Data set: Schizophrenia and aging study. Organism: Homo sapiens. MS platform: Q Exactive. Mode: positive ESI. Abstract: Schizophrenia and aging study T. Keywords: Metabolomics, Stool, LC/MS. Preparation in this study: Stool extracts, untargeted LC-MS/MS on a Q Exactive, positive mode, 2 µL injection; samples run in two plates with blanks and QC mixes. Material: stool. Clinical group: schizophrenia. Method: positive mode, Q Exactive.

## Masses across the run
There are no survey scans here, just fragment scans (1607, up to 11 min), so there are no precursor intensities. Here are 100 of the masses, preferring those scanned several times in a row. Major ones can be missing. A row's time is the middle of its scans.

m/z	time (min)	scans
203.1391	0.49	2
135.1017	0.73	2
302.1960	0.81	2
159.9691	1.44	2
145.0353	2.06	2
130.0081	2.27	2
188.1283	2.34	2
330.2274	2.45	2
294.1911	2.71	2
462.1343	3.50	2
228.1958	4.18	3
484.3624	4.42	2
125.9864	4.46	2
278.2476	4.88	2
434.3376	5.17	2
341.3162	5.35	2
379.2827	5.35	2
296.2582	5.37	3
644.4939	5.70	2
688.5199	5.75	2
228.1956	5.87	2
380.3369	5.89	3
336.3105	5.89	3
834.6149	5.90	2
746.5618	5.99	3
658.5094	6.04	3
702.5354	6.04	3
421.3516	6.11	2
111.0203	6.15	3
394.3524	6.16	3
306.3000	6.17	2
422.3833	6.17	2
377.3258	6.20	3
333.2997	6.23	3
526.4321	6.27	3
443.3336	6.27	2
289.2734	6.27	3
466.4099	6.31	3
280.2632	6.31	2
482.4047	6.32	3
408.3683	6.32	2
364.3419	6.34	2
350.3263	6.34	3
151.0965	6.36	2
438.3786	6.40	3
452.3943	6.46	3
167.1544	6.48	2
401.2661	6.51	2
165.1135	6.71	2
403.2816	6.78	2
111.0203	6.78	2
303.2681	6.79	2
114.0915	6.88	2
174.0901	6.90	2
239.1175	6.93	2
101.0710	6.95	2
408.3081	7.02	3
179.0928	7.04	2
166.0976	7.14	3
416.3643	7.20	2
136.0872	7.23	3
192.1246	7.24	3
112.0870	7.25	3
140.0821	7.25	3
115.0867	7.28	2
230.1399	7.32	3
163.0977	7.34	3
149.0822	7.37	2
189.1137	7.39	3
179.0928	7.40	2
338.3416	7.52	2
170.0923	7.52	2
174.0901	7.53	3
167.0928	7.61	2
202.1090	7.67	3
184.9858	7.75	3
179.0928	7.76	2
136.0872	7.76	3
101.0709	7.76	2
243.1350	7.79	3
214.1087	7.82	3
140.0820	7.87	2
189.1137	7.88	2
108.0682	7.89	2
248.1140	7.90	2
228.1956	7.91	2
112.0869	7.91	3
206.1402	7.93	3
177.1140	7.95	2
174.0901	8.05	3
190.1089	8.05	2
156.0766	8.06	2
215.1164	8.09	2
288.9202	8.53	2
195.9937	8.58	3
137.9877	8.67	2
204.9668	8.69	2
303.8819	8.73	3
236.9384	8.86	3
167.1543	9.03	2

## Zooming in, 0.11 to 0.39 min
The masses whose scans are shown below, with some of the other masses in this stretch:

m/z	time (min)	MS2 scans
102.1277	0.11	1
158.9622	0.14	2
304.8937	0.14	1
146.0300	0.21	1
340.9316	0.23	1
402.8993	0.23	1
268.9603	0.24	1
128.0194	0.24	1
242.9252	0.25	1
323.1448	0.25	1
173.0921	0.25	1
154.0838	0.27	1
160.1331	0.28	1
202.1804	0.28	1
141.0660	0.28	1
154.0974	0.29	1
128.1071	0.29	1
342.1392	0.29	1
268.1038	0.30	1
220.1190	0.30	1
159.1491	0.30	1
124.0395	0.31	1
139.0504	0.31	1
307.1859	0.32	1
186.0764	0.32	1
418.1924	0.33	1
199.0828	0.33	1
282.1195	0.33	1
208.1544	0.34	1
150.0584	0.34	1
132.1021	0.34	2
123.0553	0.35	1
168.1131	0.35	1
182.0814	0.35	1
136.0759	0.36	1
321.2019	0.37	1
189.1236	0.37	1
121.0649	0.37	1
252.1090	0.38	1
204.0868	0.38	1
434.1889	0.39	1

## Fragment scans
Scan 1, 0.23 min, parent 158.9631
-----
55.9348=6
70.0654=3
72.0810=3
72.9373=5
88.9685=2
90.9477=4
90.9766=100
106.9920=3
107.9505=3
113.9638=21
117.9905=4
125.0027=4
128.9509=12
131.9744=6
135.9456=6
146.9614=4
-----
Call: Reads as salt cluster ion.

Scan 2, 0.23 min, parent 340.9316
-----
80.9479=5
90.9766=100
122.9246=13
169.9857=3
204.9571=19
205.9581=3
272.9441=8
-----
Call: Reads as inorganic or metal-containing ion.

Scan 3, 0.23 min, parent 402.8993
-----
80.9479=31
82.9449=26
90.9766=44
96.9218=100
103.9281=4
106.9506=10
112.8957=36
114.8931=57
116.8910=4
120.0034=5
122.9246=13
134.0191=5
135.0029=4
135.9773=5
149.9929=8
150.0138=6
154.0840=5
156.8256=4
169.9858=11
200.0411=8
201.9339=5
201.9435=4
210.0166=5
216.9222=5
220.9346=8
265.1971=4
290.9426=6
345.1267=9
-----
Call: Reads as inorganic or metal-containing ion.

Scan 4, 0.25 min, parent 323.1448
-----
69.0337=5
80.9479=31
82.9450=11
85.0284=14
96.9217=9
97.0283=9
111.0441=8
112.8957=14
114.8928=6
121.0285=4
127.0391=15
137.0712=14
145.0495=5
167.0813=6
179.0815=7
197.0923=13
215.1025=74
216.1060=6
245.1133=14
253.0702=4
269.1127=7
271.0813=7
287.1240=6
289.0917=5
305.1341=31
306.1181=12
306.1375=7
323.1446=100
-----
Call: The ion is C12H23N2O8+.
Fragment ions: 69.0337 = C4H5O+; 85.0284 = C4H5O2+; 97.0283 = C5H5O2+; 111.0441 = C6H7O2+; 121.0285 = C7H5O2+; 127.0391 = C6H7O3+; 137.0712 = C7H9N2O+; 145.0495 = C6H9O4+; 167.0813 = C8H11N2O2+; 179.0815 = C9H11N2O2+; 197.0923 = C9H13N2O3+; 215.1025 = C9H15N2O4+; 245.1133 = C10H17N2O5+ loss of C2H6O3; 269.1127 = C12H17N2O5+ loss of 3 H2O; 287.1240 = C12H19N2O6+ loss of 2 H2O; 305.1341 = C12H21N2O7+ loss of H2O; 306.1181 = C12H20NO8+ loss of NH3; 323.1446 = C12H23N2O8+ (precursor)

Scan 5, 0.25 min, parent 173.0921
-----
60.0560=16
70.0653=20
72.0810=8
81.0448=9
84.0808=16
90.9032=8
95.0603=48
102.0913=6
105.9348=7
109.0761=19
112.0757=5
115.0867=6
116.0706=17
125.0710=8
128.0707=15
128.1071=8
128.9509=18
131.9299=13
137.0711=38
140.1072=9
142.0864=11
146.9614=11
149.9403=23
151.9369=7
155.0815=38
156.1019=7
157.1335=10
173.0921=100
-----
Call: C7H13N2O3+; most likely C7H12N2O3 as [M+H]+. No structure assigned. A better scan would help confirm this.
Fragment ions: 70.0653 = C4H8N+; 72.0810 = C4H10N+; 81.0448 = C4H5N2+ loss of C3H8O3; 84.0808 = C5H10N+ loss of C2H3NO3; 95.0603 = C5H7N2+ loss of C2H6O3; 102.0913 = C5H12NO+ loss of C2HNO2; 109.0761 = C6H9N2+ loss of CH2O2 + H2O; 112.0757 = C6H10NO+ loss of CH3NO2; 115.0867 = C5H11N2O+ loss of C2H2O2; 116.0706 = C5H10NO2+ loss of C2H3NO; 125.0710 = C6H9N2O+ loss of CH4O2; 128.0707 = C6H10NO2+ loss of CH3NO; 137.0711 = C7H9N2O+ loss of 2 H2O; 155.0815 = C7H11N2O2+ loss of H2O; 173.0921 = C7H13N2O3+ (precursor)

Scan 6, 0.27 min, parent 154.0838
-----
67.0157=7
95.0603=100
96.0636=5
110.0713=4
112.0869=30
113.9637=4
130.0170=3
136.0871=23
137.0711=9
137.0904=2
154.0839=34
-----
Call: Best ion formula, uncertain: C6H13NNaO2+. This ion alone may not settle the call. Some main peaks are unassigned, so the spectrum may be mixed.

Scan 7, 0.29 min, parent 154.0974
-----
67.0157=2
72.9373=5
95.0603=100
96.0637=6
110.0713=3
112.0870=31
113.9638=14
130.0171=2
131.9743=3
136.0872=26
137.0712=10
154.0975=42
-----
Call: C7H11N3O, seen as [M+H]+; assigned to N-Acetylhistamine, CC(=O)NCCc1c[nH]cn1.
Fragment ions: 95.0603 = C5H7N2+ (piece *CCc1c[nH]cn1); 112.0870 = C5H10N3+ loss of C2H2O; 136.0872 = C7H10N3+ loss of H2O; 137.0712 = C7H9N2O+ loss of NH3; 154.0975 = C7H12N3O+ (precursor)
Structure candidates for C7H11N3O [M+H]+, most likely first: N-Acetylhistamine, CC(=O)NCCc1c[nH]cn1 0.90; none of these 0.10

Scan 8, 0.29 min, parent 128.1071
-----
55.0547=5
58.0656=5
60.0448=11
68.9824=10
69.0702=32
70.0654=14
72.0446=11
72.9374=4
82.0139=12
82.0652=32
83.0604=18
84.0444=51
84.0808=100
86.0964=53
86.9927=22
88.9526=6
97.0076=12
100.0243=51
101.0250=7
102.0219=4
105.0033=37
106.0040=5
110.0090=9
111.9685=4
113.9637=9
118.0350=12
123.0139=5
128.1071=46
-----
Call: The ion is C7H14NO+.
Fragment ions: 55.0547 = C4H7+ loss of C3H7NO; 58.0656 = C3H8N+ loss of C4H6O; 60.0448 = C2H6NO+ loss of C5H8; 69.0702 = C5H9+ loss of C2H5NO; 70.0654 = C4H8N+ loss of C3H6O; 72.0446 = C3H6NO+ loss of C4H8; 82.0652 = C5H8N+ loss of C2H6O; 84.0444 = C4H6NO+ loss of C3H8; 84.0808 = C5H10N+ loss of C2H4O; 86.0964 = C5H12N+ loss of C2H2O; 128.1071 = C7H14NO+ (precursor)

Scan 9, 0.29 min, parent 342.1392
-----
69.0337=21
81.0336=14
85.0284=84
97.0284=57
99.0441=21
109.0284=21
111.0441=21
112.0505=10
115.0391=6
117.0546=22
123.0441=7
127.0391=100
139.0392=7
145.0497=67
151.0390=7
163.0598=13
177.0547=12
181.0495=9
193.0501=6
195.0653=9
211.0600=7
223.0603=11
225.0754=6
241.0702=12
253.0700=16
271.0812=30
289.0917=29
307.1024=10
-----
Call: C12H24NO10+; most likely C12H20O10 as [M+NH4]+. No structure assigned.
Fragment ions: 69.0337 = C4H5O+; 81.0336 = C5H5O+; 85.0284 = C4H5O2+; 97.0284 = C5H5O2+; 99.0441 = C5H7O2+; 109.0284 = C6H5O2+; 111.0441 = C6H7O2+; 115.0391 = C5H7O3+; 117.0546 = C5H9O3+; 123.0441 = C7H7O2+; 127.0391 = C6H7O3+; 139.0392 = C7H7O3+; 145.0497 = C6H9O4+; 151.0390 = C8H7O3+; 163.0598 = C6H11O5+; 177.0547 = C10H9O3+; 181.0495 = C9H9O4+; 193.0501 = C10H9O4+; 195.0653 = C10H11O4+; 211.0600 = C10H11O5+; 223.0603 = C11H11O5+; 225.0754 = C11H13O5+; 241.0702 = C11H13O6+; 253.0700 = C12H13O6+; 271.0812 = C12H15O7+; 289.0917 = C12H17O8+ loss of 2 H2O + NH3; 307.1024 = C12H19O9+ loss of H2O + NH3

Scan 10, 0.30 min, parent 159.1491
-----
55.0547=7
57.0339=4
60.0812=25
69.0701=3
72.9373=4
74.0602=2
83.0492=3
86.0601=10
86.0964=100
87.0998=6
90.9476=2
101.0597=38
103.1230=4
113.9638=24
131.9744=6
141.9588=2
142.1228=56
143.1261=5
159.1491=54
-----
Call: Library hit: C3:0 Cadaverine; C8H18N2O; [M+H]+; CCC(=O)NCCCCCN.
Fragment ions: 55.0547 = C4H7+; 57.0339 = C3H5O+; 60.0812 = C3H10N+ loss of C5H9NO; 69.0701 = C5H9+ loss of C3H10N2O; 74.0602 = C3H8NO+ loss of C5H11N; 83.0492 = C5H7O+; 86.0601 = C4H8NO+ (piece *CNC(=O)CC); 86.0964 = C5H12N+ (piece *CCCCCN); 103.1230 = C5H15N2+ (piece *NCCCCCN); 142.1228 = C8H16NO+ loss of NH3; 159.1491 = C8H19N2O+ (precursor)

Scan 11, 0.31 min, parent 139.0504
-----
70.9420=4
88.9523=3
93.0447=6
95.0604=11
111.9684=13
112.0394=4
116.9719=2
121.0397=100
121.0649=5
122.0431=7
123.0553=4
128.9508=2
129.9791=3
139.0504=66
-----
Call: C6H7N2O2+; most likely C6H6N2O2 as [M+H]+. No structure assigned.
Fragment ions: 93.0447 = C5H5N2+ loss of CH2O2; 95.0604 = C5H7N2+ loss of CO2; 121.0397 = C6H5N2O+ loss of H2O; 139.0504 = C6H7N2O2+ (precursor)
Structure candidates for C6H6N2O2 [M+H]+, most likely first: Urocanic acid, O=C(O)C=Cc1cnc[nH]1 0.37; 2-aminonicotinic acid, Nc1ncccc1C(=O)O 0.14; none of these 0.49

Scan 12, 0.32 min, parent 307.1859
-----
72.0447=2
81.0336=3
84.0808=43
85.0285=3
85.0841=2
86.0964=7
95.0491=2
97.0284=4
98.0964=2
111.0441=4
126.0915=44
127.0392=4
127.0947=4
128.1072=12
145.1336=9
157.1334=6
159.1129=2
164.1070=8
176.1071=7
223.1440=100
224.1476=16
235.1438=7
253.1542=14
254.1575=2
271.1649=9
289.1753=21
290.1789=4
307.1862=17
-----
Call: C13H27N2O6+; most likely C13H26N2O6 as [M+H]+. No structure assigned.
Fragment ions: 84.0808 = C5H10N+; 86.0964 = C5H12N+; 111.0441 = C6H7O2+; 126.0915 = C7H12NO+; 127.0392 = C6H7O3+; 128.1072 = C7H14NO+; 145.1336 = C7H17N2O+; 157.1334 = C8H17N2O+; 164.1070 = C10H14NO+; 176.1071 = C11H14NO+; 223.1440 = C12H19N2O2+; 235.1438 = C13H19N2O2+; 253.1542 = C13H21N2O3+ loss of 3 H2O; 271.1649 = C13H23N2O4+ loss of 2 H2O; 289.1753 = C13H25N2O5+ loss of H2O; 307.1862 = C13H27N2O6+ (precursor)
Structure candidates for C13H26N2O6 [M+H]+, most likely first: CC(=O)NCCCCCNCC(=O)C(O)C(O)C(O)CO (in silico) 0.18; CC(=O)NCCCCCNCC1(O)OC(CO)C(O)C1O (in silico) 0.03; none of these 0.79

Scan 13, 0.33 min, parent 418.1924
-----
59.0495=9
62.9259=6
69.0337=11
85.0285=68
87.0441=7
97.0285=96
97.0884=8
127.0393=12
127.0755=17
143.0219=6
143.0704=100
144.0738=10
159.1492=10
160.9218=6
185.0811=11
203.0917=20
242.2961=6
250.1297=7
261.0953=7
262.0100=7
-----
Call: C15H32NO12+; most likely C15H28O12 as [M+NH4]+. No structure assigned.
Fragment ions: 59.0495 = C3H7O+; 69.0337 = C4H5O+; 85.0285 = C4H5O2+; 87.0441 = C4H7O2+; 97.0285 = C5H5O2+; 127.0393 = C6H7O3+; 127.0755 = C7H11O2+; 143.0704 = C7H11O3+; 185.0811 = C9H13O4+; 203.0917 = C9H15O5+
Structure candidates for C15H28O12 [M+NH4]+, most likely first: CC(O)COC1C(O)C(CO)OC(OC2C(CO)OC(O)C(O)C2O)C1O 0.05; CC(O)COCC1OC(OC2(CO)OC(CO)C(O)C2O)C(O)C(O)C1O 0.05; CC(O)COC1C(OC2C(CO)OC(O)C(O)C2O)OC(CO)C(O)C1O 0.04; none of these 0.86

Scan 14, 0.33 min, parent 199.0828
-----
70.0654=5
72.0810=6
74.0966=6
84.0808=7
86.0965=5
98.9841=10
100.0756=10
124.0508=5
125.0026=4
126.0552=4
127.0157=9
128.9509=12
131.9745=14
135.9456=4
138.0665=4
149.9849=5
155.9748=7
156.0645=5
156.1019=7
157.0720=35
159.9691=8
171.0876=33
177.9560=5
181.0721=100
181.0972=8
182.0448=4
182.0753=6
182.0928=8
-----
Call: C7H11N4O3+; most likely C7H10N4O3 as [M+H]+. No structure assigned.
Fragment ions: 70.0654 = C4H8N+; 72.0810 = C4H10N+; 84.0808 = C5H10N+; 100.0756 = C5H10NO+ loss of C2HN3O2; 124.0508 = C5H6N3O+ loss of C2H5NO2; 157.0720 = C5H9N4O2+ loss of C2H2O; 171.0876 = C6H11N4O2+ loss of CO; 181.0721 = C7H9N4O2+ loss of H2O

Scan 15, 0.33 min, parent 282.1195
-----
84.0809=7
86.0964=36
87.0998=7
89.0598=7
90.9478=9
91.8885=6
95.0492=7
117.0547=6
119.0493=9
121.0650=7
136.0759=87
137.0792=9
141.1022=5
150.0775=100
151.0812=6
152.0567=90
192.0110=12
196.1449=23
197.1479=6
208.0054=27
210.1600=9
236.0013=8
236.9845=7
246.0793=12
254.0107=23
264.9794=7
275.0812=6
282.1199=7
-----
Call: Best ion formula, uncertain: C11H16N5O4+.
Fragment ions: 84.0809 = C5H10N+; 86.0964 = C5H12N+; 89.0598 = C4H9O2+; 95.0492 = C6H7O+; 117.0547 = C5H9O3+; 119.0493 = C8H7O+; 121.0650 = C8H9O+; 136.0759 = C8H10NO+; 141.1022 = C7H13N2O+; 150.0775 = C6H8N5+; 152.0567 = C5H6N5O+; 282.1199 = C11H16N5O4+ (precursor)

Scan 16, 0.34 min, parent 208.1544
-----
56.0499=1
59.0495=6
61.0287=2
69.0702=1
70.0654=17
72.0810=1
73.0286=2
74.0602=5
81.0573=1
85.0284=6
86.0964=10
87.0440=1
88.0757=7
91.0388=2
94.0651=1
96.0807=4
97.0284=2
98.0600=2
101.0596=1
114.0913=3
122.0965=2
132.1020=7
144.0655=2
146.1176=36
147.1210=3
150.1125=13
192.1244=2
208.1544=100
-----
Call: The ion is C9H22NO4+.
Fragment ions: 56.0499 = C3H6N+; 59.0495 = C3H7O+; 61.0287 = C2H5O2+; 70.0654 = C4H8N+; 73.0286 = C3H5O2+; 74.0602 = C3H8NO+; 85.0284 = C4H5O2+; 86.0964 = C5H12N+; 87.0440 = C4H7O2+; 88.0757 = C4H10NO+; 91.0388 = C3H7O3+; 96.0807 = C6H10N+; 97.0284 = C5H5O2+; 98.0600 = C5H8NO+; 101.0596 = C5H9O2+; 114.0913 = C6H12NO+; 122.0965 = C8H12N+; 132.1020 = C6H14NO2+ loss of C3H8O2; 146.1176 = C7H16NO2+ loss of C2H6O2; 150.1125 = C6H16NO3+ loss of C3H6O; 208.1544 = C9H22NO4+ (precursor)

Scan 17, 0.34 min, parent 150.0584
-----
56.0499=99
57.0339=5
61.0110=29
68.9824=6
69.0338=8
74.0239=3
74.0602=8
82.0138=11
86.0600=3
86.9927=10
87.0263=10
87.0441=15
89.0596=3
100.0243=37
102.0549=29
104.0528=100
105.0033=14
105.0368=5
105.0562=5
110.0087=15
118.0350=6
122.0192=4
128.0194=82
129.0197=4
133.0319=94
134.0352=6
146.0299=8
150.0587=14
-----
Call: C5H11NO2S, [M+H]+: Methionine or an isomer (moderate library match). CSCCC(N)C(=O)O.
Fragment ions: 56.0499 = C3H6N+ loss of C2H6O2S; 61.0110 = C2H5S+ loss of C3H7NO2; 74.0239 = C2H4NO2+ loss of C3H8S; 74.0602 = C3H8NO+ loss of C2H4OS; 87.0263 = C4H7S+ loss of CH5NO2; 102.0549 = C4H8NO2+ loss of CH4S; 104.0528 = C4H10NS+ loss of CH2O2; 105.0368 = C4H9OS+ loss of CH3NO; 133.0319 = C5H9O2S+ loss of NH3; 150.0587 = C5H12NO2S+ (precursor)

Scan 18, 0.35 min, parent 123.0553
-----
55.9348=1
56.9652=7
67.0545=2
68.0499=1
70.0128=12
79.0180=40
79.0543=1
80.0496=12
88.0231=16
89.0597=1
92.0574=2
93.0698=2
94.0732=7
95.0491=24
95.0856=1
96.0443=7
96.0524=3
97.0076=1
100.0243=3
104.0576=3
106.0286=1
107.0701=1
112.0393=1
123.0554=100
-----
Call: Likely Nicotinamide, NC(=O)c1cccnc1 (C6H6N2O, [M+H]+).

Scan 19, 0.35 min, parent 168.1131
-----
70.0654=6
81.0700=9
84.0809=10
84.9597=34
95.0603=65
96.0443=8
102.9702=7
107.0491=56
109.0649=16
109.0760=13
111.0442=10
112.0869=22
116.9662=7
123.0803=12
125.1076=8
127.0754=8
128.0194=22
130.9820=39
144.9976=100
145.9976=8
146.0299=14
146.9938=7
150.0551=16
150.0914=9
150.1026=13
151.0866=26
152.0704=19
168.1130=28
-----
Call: C8H14N3O+; most likely C8H13N3O as [M+H]+. No structure assigned.

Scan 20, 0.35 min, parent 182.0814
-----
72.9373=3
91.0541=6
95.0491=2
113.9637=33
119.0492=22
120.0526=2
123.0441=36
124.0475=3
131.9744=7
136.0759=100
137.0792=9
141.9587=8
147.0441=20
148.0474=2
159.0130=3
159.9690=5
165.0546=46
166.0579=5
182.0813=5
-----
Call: Neutral formula C9H11NO3 ([M+H]+); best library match Tyrosine, SMILES NC(Cc1ccc(O)cc1)C(=O)O.
Fragment ions: 91.0541 = C7H7+ loss of C2H5NO3; 95.0491 = C6H7O+ loss of C3H5NO2; 119.0492 = C8H7O+ loss of CH5NO2; 123.0441 = C7H7O2+ loss of C2H5NO; 136.0759 = C8H10NO+ loss of CH2O2; 147.0441 = C9H7O2+ loss of H2O + NH3; 165.0546 = C9H9O3+ loss of NH3; 182.0813 = C9H12NO3+ (precursor)

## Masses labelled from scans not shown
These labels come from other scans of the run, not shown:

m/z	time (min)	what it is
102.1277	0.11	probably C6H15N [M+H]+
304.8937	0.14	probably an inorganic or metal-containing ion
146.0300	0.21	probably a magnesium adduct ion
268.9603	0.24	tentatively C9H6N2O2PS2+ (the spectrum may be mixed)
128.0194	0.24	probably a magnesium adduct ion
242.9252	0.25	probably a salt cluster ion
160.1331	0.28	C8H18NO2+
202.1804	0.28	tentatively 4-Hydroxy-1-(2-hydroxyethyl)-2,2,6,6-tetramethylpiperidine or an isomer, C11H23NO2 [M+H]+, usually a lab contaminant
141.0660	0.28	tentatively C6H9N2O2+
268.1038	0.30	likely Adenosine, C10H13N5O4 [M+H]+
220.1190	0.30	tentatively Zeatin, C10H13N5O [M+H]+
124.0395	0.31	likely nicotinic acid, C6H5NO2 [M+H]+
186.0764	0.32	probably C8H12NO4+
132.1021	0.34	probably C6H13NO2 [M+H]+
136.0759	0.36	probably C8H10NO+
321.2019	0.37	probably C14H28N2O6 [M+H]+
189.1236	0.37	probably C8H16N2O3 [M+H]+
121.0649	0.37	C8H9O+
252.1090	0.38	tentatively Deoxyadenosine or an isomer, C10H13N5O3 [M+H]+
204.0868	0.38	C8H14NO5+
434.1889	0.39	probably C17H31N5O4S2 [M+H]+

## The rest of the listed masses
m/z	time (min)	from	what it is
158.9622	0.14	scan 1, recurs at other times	probably a salt cluster ion (perhaps background, or a peak's tail)
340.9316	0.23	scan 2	probably an inorganic or metal-containing ion
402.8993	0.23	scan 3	probably an inorganic or metal-containing ion
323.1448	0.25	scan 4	C12H23N2O8+
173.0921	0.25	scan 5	probably C7H12N2O3 [M+H]+
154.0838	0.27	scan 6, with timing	probably [M+Na]+ of the molecule that gives 132.1021 (C6H13NO2)
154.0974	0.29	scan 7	N-Acetylhistamine, C7H11N3O [M+H]+
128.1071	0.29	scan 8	C7H14NO+
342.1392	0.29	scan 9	probably C12H20O10 [M+NH4]+
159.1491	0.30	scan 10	putatively C3:0 Cadaverine, C8H18N2O [M+H]+
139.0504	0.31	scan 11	probably C6H6N2O2 [M+H]+
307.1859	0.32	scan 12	probably C13H26N2O6 [M+H]+
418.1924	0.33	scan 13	probably C15H28O12 [M+NH4]+
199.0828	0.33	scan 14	probably C7H10N4O3 [M+H]+
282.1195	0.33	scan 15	tentatively C11H16N5O4+
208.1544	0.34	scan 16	C9H22NO4+
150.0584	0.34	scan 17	tentatively Methionine or an isomer, C5H11NO2S [M+H]+
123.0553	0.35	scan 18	likely Nicotinamide, C6H6N2O [M+H]+
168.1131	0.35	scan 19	probably C8H13N3O [M+H]+
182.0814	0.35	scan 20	putatively Tyrosine, C9H11NO3 [M+H]+

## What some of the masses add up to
- At 0.34 min, 2 masses probably come from one molecule, C6H13NO2: 132.1021 [M+H]+ and 154.0838 [M+Na]+.